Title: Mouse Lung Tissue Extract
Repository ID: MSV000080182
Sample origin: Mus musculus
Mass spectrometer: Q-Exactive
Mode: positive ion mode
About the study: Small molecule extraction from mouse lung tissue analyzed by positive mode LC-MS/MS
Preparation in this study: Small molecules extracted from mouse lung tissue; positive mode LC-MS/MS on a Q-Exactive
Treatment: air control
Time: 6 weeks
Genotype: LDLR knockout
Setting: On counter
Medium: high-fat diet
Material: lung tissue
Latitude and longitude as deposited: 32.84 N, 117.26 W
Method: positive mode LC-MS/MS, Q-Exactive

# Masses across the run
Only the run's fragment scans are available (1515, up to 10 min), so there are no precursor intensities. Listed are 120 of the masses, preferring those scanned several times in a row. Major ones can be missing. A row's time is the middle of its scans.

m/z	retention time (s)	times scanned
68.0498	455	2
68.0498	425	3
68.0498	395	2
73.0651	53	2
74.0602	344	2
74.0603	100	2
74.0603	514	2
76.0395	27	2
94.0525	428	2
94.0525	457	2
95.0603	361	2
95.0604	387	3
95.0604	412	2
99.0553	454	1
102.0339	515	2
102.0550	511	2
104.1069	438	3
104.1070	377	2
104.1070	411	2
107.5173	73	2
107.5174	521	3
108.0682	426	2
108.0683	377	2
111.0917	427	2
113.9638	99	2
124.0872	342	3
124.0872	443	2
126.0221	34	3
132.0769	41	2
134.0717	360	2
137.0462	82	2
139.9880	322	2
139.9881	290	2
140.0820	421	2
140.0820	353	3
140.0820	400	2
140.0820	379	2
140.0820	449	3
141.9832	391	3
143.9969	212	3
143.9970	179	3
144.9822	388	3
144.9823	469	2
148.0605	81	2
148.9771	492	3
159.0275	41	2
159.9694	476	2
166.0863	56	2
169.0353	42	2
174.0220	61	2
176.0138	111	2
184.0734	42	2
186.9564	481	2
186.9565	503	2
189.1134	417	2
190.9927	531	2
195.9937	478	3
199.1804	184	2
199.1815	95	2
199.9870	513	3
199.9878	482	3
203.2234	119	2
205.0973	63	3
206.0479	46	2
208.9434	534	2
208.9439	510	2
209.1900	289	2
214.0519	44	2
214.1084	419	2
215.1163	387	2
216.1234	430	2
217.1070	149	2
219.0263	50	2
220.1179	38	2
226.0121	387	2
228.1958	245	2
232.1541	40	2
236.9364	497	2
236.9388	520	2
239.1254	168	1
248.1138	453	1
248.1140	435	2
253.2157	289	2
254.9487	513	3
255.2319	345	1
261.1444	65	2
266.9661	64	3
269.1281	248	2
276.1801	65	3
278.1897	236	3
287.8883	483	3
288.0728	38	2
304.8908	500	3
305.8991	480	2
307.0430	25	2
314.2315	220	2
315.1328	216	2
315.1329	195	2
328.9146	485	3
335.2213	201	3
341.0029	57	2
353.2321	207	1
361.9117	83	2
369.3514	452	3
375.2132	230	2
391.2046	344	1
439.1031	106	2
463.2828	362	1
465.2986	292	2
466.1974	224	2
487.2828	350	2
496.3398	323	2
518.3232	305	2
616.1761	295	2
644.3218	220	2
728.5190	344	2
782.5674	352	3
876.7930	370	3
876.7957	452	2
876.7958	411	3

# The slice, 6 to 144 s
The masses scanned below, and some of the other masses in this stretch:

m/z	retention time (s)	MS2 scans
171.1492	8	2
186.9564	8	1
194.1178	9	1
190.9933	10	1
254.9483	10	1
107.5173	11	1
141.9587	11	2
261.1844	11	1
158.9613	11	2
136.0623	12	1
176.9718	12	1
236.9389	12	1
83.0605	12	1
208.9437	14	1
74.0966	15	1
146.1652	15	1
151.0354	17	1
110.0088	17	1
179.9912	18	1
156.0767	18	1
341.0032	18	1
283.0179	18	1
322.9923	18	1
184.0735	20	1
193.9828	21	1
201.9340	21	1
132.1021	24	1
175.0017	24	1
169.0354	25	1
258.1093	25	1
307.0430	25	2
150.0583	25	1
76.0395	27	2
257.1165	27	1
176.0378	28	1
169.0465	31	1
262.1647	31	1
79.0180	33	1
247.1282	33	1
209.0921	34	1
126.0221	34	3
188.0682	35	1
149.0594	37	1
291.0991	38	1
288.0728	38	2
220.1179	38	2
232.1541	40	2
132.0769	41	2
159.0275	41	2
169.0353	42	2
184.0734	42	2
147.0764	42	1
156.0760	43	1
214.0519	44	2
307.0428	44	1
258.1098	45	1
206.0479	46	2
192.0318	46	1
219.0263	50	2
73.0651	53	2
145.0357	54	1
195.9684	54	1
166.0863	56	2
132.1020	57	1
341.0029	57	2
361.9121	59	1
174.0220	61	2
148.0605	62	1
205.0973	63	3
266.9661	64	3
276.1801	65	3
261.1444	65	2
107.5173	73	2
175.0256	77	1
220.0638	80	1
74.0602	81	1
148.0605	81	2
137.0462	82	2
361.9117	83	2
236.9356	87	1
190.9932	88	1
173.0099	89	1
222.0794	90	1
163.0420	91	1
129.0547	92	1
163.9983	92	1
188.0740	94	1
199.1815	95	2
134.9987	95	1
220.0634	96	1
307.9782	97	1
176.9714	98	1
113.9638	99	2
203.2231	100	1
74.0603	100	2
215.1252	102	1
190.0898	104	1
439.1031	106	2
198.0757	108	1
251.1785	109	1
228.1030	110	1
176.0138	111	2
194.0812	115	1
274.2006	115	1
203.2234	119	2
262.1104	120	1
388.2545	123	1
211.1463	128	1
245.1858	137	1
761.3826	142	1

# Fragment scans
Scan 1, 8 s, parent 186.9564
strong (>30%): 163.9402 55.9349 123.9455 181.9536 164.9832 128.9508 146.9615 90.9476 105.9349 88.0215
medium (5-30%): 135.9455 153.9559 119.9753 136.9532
Reads as inorganic or metal-containing ion.

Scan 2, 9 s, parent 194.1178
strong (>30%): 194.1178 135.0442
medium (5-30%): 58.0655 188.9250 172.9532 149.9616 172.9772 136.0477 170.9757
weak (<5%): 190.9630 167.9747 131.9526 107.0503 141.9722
C11H16NO2+; most likely C11H15NO2 as [M+H]+. No structure assigned.
Fragment ions:
- 194.1178 C11H16NO2+ (precursor)
- 135.0442 C8H7O2+
- 107.0503 C7H7O+
- 58.0655 C3H8N+

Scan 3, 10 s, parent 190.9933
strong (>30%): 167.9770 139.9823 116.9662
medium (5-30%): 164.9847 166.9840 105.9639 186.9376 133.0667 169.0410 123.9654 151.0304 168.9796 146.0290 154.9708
Reads as inorganic or metal-containing ion.

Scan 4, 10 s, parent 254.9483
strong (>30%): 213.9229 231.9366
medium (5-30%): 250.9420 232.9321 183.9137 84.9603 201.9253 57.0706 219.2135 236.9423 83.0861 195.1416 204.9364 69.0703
Reads as inorganic or metal-containing ion.

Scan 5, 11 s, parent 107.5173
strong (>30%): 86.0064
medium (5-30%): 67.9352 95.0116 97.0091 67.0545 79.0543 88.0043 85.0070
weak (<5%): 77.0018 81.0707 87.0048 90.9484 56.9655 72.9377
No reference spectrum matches. No formula scored well.

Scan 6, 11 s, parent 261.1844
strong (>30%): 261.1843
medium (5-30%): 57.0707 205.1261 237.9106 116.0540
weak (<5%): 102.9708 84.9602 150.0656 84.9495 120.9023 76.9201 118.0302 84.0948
Best ion formula, uncertain: C17H25O2+. A better scan would help confirm this.

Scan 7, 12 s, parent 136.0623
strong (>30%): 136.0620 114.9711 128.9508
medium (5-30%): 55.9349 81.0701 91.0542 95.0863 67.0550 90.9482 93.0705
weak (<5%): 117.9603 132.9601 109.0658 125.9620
Best ion formula, uncertain: C5H6N5+. This spectrum alone may not be enough to confirm it. Some main peaks are unassigned, so the spectrum may be mixed.

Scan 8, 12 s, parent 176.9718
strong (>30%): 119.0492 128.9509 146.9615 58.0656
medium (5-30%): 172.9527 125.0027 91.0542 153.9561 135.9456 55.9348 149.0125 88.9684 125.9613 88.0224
Reads as inorganic or metal-containing ion.

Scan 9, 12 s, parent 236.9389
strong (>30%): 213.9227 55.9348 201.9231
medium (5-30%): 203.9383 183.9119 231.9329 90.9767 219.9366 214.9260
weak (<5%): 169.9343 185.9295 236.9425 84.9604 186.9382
Reads as inorganic or metal-containing ion.

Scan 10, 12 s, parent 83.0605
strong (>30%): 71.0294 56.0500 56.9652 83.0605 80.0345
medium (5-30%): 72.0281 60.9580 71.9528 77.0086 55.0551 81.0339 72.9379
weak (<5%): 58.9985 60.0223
Composition C4H7N2+; not identified further. A better scan would help confirm this. Some main peaks are unassigned, so the spectrum may be mixed.

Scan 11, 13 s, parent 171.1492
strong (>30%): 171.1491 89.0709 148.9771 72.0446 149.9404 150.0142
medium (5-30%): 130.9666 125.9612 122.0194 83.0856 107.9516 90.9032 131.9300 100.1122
Best ion formula, uncertain: C9H19N2O+. A better scan would help confirm this. Some main peaks are unassigned, so the spectrum may be mixed.

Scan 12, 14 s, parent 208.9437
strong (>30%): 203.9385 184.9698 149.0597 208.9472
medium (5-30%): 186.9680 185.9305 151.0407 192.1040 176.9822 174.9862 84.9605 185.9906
Reads as inorganic or metal-containing ion.

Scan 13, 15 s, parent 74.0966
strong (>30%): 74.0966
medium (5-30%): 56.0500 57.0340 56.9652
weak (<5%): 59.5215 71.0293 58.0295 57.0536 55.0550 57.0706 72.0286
Best ion formula, uncertain: C4H12N+.

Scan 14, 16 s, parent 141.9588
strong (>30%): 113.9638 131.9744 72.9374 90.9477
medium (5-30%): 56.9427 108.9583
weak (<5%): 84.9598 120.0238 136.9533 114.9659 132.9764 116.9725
Reads as inorganic or metal-containing ion.

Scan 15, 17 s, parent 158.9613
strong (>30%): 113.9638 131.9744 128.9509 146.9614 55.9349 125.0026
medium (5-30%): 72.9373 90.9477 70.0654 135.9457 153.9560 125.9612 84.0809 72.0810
Reads as salt cluster ion.

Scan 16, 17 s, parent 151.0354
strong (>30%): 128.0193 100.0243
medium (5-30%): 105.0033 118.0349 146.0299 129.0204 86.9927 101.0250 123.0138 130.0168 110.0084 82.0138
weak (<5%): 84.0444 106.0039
Probably not a sample metabolite as such: magnesium adduct ion, MgC5H7N2O2+.

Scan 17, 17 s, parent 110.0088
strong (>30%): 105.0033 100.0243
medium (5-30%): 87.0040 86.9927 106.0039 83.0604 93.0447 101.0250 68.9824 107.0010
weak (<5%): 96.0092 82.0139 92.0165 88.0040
Probably not a sample metabolite as such: magnesium adduct ion, MgC3H4NO2+.

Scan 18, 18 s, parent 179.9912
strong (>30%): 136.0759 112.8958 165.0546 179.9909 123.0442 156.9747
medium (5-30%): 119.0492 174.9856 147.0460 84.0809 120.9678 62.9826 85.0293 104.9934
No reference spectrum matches. No formula scored well.

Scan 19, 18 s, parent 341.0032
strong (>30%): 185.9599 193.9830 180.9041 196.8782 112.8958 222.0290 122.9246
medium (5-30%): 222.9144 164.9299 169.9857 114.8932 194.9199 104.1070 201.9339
Reads as inorganic or metal-containing ion.

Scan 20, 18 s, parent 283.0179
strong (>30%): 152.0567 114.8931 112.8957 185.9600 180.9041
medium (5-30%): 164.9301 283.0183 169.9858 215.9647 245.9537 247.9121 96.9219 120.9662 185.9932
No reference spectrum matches. No formula scored well. Losses from the precursor: C6H10O5 to 120.9662.

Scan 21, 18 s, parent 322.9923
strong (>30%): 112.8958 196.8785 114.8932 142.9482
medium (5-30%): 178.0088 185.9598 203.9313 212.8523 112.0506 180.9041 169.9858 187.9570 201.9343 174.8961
Reads as inorganic or metal-containing ion.

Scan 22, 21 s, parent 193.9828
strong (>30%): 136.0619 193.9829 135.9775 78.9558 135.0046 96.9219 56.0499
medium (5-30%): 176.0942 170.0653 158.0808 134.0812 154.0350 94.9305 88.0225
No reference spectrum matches. No formula scored well.

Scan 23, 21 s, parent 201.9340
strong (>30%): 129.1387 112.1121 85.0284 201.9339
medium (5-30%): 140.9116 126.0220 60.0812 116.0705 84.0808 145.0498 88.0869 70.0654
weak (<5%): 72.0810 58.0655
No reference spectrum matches. No formula scored well.

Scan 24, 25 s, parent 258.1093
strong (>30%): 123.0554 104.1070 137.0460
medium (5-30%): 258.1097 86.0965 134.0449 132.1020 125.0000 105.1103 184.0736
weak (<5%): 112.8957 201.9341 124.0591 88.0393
Best ion formula, uncertain: C8H21NO6P+.

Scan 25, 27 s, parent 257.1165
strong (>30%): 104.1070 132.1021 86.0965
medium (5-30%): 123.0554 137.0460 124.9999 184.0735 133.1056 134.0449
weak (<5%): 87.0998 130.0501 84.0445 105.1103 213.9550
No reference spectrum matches. Candidate ion formulas, none certain: C8H21N2O5S+, score 0.29. Fragments with one fitting formula: 104.1070 C5H14NO+, 86.0965 C5H12N+. Commonly read as 104.1070 (choline), though other structures fit.

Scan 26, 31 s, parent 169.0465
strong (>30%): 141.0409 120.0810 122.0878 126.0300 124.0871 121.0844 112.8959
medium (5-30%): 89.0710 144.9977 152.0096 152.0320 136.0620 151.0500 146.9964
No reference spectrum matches. No formula scored well.

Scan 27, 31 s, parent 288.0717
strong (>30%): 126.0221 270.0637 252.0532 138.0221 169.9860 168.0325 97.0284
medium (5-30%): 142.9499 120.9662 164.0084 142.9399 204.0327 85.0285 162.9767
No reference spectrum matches. No formula scored well. Fragments with one fitting formula: 85.0285 C4H5O2+.

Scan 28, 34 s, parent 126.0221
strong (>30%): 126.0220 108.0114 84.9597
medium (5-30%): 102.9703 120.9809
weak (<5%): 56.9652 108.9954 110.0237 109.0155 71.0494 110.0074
[M+H]+ of C2H7NO3S, probably Taurine, NCCS(=O)(=O)O. Likely class: Organic sulfonic acids and derivatives.
Chance of each structure for C2H7NO3S [M+H]+:
- Taurine, NCCS(=O)(=O)O, p=0.90
- none of these, p=0.10
Fragment ions:
- 126.0220 C2H8NO3S+ (precursor)
- 108.9954 C2H5O3S+
- 108.0114 C2H6NO2S+

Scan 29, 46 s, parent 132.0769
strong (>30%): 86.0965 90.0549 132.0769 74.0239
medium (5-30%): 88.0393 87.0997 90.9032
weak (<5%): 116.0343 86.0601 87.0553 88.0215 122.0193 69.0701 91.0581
Composition C4H10N3O2+; not identified further. Likely class: Carboxylic acids and derivatives.
Fragment ions:
- 132.0769 C4H10N3O2+ (precursor)
- 90.0549 C3H8NO2+
- 88.0393 C3H6NO2+
- 87.0553 C3H7N2O+
- 74.0239 C2H4NO2+

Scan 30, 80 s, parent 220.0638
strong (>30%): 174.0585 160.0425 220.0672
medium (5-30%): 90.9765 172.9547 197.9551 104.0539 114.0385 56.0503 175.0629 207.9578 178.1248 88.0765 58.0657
C8H14NO4S+; most likely C8H13NO4S as [M+H]+. No structure assigned. Likely class: Carboxylic acids and derivatives.
Fragment ions:
- 174.0585 C7H12NO2S+
- 160.0425 C6H10NO2S+
- 104.0539 C4H10NS+
- 88.0765 C4H10NO+
- 58.0657 C3H8N+
- 56.0503 C3H6N+

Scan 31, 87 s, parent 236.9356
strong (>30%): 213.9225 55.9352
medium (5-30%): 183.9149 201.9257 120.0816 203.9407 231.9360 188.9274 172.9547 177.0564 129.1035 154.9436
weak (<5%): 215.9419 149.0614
Reads as inorganic or metal-containing ion.

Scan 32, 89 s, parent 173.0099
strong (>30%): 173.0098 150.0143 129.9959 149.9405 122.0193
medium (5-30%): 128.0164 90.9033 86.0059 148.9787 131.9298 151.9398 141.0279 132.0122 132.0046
Composition C6H6NO3S+; not identified further. What was isolated is the M+1 isotope of that ion.

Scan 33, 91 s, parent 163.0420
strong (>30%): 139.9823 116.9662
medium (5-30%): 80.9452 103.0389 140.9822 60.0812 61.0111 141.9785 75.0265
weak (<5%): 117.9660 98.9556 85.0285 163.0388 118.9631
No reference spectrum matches. No formula scored well. Fragments with one fitting formula: 103.0389 C4H7O3+.

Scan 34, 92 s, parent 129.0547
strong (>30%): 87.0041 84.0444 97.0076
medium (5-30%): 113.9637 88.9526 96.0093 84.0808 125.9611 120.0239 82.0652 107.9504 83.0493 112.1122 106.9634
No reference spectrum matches. No formula scored well. Fragments with one fitting formula: 84.0444 C4H6NO+. Commonly read as 84.0444 (glutamate or glutamine fragment), though other structures fit.

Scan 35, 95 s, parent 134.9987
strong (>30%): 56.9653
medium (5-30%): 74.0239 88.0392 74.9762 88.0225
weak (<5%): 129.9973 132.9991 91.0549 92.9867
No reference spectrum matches. No formula scored well. Fragments with one fitting formula: 74.0239 C2H4NO2+.

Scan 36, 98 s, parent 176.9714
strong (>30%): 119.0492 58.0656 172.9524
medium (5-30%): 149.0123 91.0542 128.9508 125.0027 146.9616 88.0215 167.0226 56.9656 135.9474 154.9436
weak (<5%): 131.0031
Best ion formula, uncertain: CH7O6P2+. This spectrum alone may not be enough to confirm it. Some main peaks are unassigned, so the spectrum may be mixed.

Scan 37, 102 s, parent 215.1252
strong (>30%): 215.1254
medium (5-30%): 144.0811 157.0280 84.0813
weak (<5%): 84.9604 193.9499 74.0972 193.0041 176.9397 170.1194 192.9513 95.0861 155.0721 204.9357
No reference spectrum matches. No formula scored well. Fragments with one fitting formula: 84.0813 C5H10N+. Commonly read as 84.0813 (lysine or pipecolate immonium), though other structures fit.

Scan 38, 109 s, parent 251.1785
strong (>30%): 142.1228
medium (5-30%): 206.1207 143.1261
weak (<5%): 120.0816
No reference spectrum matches. Candidate ion formulas, none certain: C11H27N2O2S+, score 0.61. If right, neutral C11H26N2O2S, [M+H]+. Under C11H27N2O2S+: fragment formulas: 206.1207 C9H20NO2S+, 142.1228 C8H16NO+. Losses from the precursor: C2H7N to 206.1207.

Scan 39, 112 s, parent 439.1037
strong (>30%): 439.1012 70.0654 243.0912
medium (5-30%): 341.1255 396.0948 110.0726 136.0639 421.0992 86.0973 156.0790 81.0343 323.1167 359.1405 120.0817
C17H20N4O8P+; most likely C17H19N4O8P as [M+H]+. No structure assigned.
Fragment ions:
- 439.1012 C17H20N4O8P+ (precursor)
- 396.0948 C16H19N3O7P+
- 341.1255 C17H17N4O4+
- 323.1167 C15H20N2O4P+
- 120.0817 C8H10N+
- 86.0973 C5H12N+
- 81.0343 C5H5O+
- 70.0654 C4H8N+

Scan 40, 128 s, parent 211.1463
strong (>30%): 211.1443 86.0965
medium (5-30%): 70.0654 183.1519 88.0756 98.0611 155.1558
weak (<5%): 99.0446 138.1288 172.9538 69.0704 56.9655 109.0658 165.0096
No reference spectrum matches. No formula scored well. Losses from the precursor: CO to 183.1519. Fragments with one fitting formula: 138.1288 C9H16N+, 109.0658 C7H9O+, 99.0446 C5H7O2+, 98.0611 C5H8NO+, 70.0654 C4H8N+, 69.0704 C5H9+. Commonly read as 70.0654 (proline immonium), though other structures fit.

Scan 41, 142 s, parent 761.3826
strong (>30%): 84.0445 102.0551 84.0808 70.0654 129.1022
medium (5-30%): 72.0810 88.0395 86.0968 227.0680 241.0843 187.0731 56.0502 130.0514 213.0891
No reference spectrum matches. No formula scored well. Fragments with one fitting formula: 102.0551 C4H8NO2+, 88.0395 C3H6NO2+, 86.0968 C5H12N+, 84.0808 C5H10N+, 84.0445 C4H6NO+, 72.0810 C4H10N+, 70.0654 C4H8N+, 56.0502 C3H6N+. Commonly read as 84.0808 (lysine or pipecolate immonium), 84.0445 (glutamate or glutamine fragment), 70.0654 (proline immonium), though other structures fit.

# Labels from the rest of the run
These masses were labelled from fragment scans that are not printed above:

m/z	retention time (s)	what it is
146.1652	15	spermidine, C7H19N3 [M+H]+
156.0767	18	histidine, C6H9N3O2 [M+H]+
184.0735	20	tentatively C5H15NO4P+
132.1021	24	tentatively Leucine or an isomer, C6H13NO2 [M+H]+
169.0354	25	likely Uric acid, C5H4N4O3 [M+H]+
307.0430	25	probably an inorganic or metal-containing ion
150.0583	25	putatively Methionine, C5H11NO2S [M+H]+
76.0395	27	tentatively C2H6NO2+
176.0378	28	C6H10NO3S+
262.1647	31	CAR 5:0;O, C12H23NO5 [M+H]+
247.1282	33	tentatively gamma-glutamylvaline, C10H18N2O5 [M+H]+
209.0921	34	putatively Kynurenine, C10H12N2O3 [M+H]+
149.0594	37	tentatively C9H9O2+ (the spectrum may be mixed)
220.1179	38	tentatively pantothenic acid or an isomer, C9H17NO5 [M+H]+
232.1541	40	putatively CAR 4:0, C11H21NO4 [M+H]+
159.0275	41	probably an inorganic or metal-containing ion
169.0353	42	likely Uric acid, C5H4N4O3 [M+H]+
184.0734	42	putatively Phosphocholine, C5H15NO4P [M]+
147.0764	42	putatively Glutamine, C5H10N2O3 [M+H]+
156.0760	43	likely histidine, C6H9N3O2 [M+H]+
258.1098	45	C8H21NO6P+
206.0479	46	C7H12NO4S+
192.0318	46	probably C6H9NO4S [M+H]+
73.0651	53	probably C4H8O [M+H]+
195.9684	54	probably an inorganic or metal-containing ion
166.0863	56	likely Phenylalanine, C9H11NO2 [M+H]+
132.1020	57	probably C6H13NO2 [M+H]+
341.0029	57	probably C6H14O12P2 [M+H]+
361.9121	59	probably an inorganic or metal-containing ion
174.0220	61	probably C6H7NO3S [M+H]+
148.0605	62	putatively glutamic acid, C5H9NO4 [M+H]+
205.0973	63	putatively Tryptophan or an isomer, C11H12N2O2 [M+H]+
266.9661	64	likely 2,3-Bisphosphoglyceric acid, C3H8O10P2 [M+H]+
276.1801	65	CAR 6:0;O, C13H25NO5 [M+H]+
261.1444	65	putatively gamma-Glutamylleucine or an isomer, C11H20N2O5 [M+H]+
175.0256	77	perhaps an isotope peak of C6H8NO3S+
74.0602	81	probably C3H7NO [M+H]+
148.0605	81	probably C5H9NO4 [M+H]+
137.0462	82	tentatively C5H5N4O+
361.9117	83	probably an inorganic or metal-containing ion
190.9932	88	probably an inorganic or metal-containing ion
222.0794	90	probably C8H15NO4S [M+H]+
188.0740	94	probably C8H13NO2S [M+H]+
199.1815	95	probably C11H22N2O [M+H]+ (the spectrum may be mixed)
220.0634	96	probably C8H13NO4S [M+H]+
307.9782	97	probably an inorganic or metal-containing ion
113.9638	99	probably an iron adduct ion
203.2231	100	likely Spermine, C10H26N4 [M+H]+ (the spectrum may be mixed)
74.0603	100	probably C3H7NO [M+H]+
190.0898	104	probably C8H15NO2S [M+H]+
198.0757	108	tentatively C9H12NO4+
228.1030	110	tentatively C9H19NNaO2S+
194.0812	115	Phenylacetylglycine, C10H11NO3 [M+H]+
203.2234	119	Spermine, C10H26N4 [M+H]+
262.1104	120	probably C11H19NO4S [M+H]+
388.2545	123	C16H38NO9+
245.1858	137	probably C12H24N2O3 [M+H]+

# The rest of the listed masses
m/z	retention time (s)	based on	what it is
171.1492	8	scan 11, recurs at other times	tentatively C9H19N2O+ (the spectrum may be mixed) (perhaps background, or a peak's tail)
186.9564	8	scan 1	probably an inorganic or metal-containing ion
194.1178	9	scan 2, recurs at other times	probably C11H15NO2 [M+H]+ (perhaps background, or a peak's tail)
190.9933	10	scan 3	probably an inorganic or metal-containing ion
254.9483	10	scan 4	probably an inorganic or metal-containing ion
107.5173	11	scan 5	no label
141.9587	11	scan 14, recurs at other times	probably an inorganic or metal-containing ion (perhaps background, or a peak's tail)
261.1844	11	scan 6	tentatively C17H25O2+
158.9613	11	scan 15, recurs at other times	probably a salt cluster ion (perhaps background, or a peak's tail)
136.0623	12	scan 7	tentatively C5H6N5+ (the spectrum may be mixed)
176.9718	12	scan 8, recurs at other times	probably an inorganic or metal-containing ion (perhaps background, or a peak's tail)
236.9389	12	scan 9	probably an inorganic or metal-containing ion
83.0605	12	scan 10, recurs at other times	probably C4H7N2+ (the spectrum may be mixed) (perhaps background, or a peak's tail)
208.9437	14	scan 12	probably an inorganic or metal-containing ion
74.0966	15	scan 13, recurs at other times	tentatively C4H12N+ (perhaps background, or a peak's tail)
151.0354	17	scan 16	probably a magnesium adduct ion
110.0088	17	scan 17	probably a magnesium adduct ion
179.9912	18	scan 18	no label
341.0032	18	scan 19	probably an inorganic or metal-containing ion
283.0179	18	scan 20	no label
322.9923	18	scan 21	probably an inorganic or metal-containing ion
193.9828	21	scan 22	no label
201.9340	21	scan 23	no label
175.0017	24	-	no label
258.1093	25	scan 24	tentatively C8H21NO6P+
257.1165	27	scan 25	no label
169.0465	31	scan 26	no label
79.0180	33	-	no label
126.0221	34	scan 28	likely Taurine, C2H7NO3S [M+H]+
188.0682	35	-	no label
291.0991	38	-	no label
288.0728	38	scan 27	no label
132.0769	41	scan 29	C4H10N3O2+
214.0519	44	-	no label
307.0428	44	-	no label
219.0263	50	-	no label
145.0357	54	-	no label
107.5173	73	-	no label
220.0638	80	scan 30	probably C8H13NO4S [M+H]+
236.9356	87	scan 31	probably an inorganic or metal-containing ion
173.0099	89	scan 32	perhaps an isotope peak of C6H6NO3S+
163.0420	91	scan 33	no label
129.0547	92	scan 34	no label
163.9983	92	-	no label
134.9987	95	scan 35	no label
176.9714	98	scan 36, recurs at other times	tentatively CH7O6P2+ (the spectrum may be mixed) (perhaps background, or a peak's tail)
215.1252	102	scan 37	no label
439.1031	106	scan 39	probably C17H19N4O8P [M+H]+
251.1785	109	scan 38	no label
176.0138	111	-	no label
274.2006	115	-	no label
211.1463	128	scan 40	no label
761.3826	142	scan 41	no label